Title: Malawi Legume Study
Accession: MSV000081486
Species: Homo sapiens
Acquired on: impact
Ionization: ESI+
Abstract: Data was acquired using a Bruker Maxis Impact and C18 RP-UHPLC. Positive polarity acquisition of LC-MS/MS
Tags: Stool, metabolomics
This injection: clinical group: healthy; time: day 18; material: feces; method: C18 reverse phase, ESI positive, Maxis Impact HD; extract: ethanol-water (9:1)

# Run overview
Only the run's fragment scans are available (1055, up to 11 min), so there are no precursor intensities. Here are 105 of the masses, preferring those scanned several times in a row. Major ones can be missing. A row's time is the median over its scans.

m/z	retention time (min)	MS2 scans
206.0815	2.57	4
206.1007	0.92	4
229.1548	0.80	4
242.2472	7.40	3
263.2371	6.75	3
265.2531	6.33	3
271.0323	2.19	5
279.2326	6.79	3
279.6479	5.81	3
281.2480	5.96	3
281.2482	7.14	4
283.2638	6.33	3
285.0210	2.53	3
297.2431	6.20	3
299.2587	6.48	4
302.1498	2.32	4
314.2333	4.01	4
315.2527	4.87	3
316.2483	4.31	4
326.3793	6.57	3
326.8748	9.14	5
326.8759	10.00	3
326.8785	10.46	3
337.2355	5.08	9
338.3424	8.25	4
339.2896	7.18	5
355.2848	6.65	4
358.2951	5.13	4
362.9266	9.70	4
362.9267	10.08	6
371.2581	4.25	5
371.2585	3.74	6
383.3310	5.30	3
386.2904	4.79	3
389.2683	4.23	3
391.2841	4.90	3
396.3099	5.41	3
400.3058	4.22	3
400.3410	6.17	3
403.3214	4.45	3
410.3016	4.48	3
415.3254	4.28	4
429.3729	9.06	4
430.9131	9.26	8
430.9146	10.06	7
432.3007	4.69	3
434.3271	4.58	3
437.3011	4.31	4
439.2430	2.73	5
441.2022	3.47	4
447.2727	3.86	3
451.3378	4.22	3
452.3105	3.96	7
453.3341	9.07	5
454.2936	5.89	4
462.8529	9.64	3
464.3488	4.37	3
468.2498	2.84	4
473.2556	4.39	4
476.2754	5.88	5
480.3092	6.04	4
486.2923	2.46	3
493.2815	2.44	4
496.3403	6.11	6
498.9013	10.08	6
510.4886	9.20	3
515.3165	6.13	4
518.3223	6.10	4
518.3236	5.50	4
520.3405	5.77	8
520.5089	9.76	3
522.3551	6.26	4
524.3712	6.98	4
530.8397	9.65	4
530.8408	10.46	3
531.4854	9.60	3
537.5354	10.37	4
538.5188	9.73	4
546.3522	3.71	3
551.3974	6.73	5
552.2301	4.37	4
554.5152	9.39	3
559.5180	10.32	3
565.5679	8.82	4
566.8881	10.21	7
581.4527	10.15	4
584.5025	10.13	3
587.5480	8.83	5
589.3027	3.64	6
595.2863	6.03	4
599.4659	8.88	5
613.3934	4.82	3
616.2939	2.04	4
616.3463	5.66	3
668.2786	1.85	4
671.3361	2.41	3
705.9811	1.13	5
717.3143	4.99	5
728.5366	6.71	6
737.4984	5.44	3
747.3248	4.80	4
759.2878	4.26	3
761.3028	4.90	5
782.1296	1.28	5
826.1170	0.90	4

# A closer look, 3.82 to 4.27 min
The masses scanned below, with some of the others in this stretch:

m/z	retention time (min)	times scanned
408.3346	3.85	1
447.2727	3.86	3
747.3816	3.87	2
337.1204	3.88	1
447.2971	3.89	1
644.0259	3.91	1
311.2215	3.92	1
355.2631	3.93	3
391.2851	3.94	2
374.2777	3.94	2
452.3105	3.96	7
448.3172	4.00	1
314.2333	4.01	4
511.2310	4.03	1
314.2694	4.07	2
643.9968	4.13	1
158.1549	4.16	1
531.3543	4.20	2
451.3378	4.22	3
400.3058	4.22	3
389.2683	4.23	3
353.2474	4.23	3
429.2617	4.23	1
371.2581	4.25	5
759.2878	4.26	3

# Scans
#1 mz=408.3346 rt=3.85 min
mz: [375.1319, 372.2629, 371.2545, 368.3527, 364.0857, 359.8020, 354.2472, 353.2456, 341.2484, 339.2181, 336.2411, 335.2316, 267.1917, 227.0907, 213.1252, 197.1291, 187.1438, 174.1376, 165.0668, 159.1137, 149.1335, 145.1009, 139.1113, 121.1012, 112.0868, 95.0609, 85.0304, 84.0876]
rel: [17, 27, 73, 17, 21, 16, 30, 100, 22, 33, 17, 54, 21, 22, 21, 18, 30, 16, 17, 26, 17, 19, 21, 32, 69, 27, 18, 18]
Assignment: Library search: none. No formula scored well. Fragments with one fitting formula: 145.1009 C11H13+, 139.1113 C9H15O+, 121.1012 C9H13+, 112.0868 C5H10N3+, 95.0609 C5H7N2+.

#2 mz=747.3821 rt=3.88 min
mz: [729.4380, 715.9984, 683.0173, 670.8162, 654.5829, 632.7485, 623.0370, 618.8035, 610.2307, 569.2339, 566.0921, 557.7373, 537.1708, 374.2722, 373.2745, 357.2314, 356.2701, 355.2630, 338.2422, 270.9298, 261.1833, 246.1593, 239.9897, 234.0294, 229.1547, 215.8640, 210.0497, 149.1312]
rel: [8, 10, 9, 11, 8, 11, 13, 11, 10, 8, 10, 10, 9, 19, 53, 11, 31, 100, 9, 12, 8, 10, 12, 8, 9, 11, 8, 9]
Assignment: Likely formula C36H58O16 ([M+H]+, ion C36H59O16+). This scan alone may not settle the call.
Peaks: 373.2745: C24H37O3+ | 356.2701: C24H36O2+• | 355.2630: C24H35O2+ | 149.1312: C11H17+

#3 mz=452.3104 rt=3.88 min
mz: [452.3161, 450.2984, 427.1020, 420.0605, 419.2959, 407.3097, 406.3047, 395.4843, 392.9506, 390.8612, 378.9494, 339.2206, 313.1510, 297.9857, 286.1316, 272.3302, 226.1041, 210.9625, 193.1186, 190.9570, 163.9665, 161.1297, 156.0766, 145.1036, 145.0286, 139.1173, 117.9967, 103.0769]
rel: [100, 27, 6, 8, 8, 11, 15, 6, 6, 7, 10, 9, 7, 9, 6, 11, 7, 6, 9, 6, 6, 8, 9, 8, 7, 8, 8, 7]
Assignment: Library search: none. No formula scored well. Losses from the precursor: CH2O2 to 406.3047. Fragments with one fitting formula: 156.0766 C6H10N3O2+.

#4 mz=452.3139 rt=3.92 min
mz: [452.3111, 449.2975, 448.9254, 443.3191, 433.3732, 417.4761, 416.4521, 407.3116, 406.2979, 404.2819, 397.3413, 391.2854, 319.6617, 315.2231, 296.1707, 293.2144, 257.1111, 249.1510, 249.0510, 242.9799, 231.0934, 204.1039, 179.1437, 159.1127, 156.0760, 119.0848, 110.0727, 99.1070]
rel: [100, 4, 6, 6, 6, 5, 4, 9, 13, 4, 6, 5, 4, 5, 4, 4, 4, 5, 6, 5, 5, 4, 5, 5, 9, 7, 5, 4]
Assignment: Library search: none. No formula scored well. Fragments with one fitting formula: 159.1127 C7H15N2O2+, 156.0760 C6H10N3O2+, 119.0848 C9H11+.

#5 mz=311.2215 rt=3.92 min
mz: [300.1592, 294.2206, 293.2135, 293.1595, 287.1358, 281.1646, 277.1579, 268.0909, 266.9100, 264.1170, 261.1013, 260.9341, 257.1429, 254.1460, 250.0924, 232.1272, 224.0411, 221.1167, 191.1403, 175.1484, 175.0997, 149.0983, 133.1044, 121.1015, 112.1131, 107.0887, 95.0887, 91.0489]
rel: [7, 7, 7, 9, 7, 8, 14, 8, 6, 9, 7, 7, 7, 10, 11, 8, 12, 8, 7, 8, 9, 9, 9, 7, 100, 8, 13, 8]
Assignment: Best ion formula, uncertain: C18H31O4+. This scan alone may not settle the call. Some main peaks are unassigned, so the spectrum may be mixed.

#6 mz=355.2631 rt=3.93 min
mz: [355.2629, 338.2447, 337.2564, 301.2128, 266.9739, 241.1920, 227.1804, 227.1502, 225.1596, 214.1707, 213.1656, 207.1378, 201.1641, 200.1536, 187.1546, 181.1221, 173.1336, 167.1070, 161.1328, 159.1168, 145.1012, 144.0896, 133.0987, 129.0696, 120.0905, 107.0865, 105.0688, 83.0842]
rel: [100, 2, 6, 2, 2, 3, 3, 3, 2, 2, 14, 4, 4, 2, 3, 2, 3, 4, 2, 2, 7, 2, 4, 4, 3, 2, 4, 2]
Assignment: Best ion formula, uncertain: C24H35O2+.

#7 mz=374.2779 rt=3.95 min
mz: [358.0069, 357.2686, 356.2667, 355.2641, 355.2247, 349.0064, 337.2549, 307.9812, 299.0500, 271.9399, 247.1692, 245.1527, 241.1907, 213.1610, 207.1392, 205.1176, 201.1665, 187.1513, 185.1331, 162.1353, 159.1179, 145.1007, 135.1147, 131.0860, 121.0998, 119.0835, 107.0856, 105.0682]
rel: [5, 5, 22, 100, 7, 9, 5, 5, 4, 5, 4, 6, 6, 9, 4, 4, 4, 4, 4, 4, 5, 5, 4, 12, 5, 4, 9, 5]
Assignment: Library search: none. No formula scored well. Fragments with one fitting formula: 131.0860 C10H11+, 107.0856 C8H11+.

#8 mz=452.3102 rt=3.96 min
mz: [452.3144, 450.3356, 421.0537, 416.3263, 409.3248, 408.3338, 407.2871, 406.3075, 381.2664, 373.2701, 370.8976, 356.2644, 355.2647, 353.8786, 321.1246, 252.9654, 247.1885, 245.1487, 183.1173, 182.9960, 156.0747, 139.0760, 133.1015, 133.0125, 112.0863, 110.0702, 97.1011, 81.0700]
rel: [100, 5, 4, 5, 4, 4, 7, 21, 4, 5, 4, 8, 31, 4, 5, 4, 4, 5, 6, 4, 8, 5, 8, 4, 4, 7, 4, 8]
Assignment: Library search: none. No formula scored well. Losses from the precursor: CH3NO to 407.2871. Fragments with one fitting formula: 133.1015 C10H13+, 112.0863 C5H10N3+, 97.1011 C7H13+, 81.0700 C6H9+.

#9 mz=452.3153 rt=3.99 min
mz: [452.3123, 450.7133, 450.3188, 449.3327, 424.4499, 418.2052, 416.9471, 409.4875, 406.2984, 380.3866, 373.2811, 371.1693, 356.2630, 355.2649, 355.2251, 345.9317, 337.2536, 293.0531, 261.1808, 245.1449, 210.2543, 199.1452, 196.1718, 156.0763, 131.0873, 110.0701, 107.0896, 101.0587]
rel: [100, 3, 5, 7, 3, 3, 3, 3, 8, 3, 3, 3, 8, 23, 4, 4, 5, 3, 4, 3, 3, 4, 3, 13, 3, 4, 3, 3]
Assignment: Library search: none. No formula scored well. Fragments with one fitting formula: 156.0763 C6H10N3O2+.

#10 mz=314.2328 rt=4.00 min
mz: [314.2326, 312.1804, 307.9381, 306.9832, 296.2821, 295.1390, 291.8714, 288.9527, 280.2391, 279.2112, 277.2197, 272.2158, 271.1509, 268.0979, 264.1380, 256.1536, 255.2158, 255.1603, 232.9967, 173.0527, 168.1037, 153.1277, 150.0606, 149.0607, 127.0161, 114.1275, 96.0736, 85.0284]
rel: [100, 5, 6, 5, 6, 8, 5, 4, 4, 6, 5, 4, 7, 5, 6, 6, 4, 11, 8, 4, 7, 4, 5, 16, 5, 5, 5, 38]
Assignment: Best ion formula, uncertain: C17H32NO4+.

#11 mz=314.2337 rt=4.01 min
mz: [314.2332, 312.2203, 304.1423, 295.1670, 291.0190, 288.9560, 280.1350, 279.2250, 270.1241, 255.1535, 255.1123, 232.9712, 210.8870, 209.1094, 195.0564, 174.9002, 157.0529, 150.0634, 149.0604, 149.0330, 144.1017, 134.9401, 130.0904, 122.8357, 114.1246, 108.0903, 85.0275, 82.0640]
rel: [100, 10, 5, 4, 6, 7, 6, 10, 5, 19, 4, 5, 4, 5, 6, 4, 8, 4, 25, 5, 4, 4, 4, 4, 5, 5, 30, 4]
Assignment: Ion formula C17H32NO4+; adduct and structure open. This scan alone may not settle the call.

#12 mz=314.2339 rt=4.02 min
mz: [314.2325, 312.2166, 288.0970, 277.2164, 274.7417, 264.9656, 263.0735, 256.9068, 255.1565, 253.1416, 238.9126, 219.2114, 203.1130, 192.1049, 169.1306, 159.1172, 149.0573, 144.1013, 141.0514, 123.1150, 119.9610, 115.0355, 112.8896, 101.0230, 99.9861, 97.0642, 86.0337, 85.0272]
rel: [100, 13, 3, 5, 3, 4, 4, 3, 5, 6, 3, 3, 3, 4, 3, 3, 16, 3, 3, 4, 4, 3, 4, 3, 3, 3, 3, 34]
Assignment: Ion formula C17H32NO4+; adduct and structure open. This scan alone may not settle the call.

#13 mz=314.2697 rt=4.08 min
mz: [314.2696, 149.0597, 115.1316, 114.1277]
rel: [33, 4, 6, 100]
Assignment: Best ion formula, uncertain: C18H36NO3+.
Peaks: 314.2696: C18H36NO3+ (precursor) | 114.1277: C7H16N+

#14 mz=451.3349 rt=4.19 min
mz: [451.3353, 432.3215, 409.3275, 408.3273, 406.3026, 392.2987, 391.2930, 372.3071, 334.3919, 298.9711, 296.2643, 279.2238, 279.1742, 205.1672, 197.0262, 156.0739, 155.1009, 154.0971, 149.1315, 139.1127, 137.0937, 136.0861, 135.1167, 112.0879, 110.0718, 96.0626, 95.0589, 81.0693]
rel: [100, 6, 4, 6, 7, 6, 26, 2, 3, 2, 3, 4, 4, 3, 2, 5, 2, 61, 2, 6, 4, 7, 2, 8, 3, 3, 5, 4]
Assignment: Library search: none. No formula scored well. Losses from the precursor: HNCO to 408.3273. Fragments with one fitting formula: 154.0971 C7H12N3O+, 136.0861 C7H10N3+, 81.0693 C6H9+.

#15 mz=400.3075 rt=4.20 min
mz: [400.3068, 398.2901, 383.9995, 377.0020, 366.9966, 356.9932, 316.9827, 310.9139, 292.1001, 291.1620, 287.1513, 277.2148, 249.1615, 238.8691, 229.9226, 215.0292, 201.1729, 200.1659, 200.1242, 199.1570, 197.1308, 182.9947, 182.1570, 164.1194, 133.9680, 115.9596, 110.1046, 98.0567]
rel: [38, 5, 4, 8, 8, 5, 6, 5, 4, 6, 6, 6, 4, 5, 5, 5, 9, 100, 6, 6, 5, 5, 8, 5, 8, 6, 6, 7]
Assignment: Best ion formula, uncertain: C22H42NO5+. This scan alone may not settle the call.

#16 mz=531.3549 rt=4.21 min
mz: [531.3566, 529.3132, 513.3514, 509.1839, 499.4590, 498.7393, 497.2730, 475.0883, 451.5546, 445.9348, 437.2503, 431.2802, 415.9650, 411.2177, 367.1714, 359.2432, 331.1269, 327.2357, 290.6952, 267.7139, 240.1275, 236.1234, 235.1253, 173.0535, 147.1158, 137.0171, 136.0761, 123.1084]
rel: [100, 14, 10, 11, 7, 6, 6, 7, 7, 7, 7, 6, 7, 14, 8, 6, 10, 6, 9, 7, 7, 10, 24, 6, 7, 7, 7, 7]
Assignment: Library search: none. No formula scored well. Fragments with one fitting formula: 136.0761 C8H10NO+. Commonly read as 136.0761 (tyrosine immonium), though other structures fit.

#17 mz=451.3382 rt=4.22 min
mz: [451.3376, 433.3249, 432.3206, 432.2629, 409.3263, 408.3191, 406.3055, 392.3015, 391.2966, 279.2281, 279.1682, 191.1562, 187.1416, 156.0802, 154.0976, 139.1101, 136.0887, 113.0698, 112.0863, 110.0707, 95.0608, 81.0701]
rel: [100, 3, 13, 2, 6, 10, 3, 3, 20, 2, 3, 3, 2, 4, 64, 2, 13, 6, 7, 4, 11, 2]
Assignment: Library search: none. No formula scored well. Fragments with one fitting formula: 156.0802 C11H10N+, 112.0863 C5H10N3+, 110.0707 C5H8N3+, 95.0608 C5H7N2+.

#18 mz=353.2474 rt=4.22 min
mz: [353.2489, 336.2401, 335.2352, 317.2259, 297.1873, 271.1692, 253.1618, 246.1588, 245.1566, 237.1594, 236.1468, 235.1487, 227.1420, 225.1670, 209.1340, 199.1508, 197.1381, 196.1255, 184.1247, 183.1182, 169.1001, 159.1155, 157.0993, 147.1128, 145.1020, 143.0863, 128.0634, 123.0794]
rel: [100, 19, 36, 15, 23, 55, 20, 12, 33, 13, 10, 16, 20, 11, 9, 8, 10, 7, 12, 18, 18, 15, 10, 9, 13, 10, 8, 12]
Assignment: Ion formula C24H33O2+; adduct and structure open. May be an in-source fragment.

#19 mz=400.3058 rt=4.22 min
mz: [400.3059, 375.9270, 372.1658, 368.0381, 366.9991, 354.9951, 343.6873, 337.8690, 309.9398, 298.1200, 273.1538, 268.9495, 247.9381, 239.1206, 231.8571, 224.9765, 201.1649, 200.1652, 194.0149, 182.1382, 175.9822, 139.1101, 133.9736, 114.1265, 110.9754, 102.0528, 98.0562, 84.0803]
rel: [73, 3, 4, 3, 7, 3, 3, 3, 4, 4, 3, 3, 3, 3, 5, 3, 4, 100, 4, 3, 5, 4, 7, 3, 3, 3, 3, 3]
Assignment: Best ion formula, uncertain: C22H42NO5+.
Peaks: 400.3059: C22H42NO5+ (precursor) | 200.1652: C11H22NO2+

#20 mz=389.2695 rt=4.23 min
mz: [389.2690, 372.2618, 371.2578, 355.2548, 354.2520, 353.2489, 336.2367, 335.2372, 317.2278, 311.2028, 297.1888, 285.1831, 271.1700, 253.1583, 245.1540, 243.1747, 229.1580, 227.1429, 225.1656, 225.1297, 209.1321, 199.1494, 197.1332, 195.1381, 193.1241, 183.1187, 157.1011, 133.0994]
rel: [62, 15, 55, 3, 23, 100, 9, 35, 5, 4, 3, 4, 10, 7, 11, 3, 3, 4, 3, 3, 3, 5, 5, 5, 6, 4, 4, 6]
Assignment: Ion formula C24H37O4+; adduct and structure open. This scan alone may not settle the call.

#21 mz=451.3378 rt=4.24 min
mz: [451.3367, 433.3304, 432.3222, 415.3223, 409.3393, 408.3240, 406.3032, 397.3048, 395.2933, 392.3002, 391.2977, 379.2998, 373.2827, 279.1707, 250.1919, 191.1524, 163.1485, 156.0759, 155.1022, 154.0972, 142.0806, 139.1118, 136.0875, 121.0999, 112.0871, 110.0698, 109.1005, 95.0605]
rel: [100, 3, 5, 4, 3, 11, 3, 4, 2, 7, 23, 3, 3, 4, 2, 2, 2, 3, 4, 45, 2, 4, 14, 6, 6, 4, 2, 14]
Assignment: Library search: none. No formula scored well. Fragments with one fitting formula: 156.0759 C6H10N3O2+, 154.0972 C7H12N3O+, 139.1118 C9H15O+, 95.0605 C5H7N2+.

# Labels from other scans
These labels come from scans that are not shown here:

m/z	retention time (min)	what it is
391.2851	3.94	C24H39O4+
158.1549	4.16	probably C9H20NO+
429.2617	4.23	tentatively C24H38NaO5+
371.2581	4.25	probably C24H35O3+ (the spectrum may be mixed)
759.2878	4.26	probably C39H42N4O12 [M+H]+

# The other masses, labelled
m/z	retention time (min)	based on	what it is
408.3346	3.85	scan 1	unassigned
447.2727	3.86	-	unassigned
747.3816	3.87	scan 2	probably C36H58O16 [M+H]+
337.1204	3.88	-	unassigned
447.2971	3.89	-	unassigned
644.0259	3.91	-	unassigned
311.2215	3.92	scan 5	tentatively C18H31O4+ (the spectrum may be mixed)
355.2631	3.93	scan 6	tentatively C24H35O2+
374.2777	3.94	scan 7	unassigned
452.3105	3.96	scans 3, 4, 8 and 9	unassigned
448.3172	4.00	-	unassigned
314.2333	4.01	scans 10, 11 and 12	tentatively C17H32NO4+
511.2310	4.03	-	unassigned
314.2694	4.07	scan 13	tentatively C18H36NO3+
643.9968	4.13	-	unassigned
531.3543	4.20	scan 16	unassigned
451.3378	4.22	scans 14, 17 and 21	unassigned
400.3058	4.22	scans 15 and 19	tentatively C22H42NO5+
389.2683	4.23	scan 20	probably C24H37O4+
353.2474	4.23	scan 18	probably C24H33O2+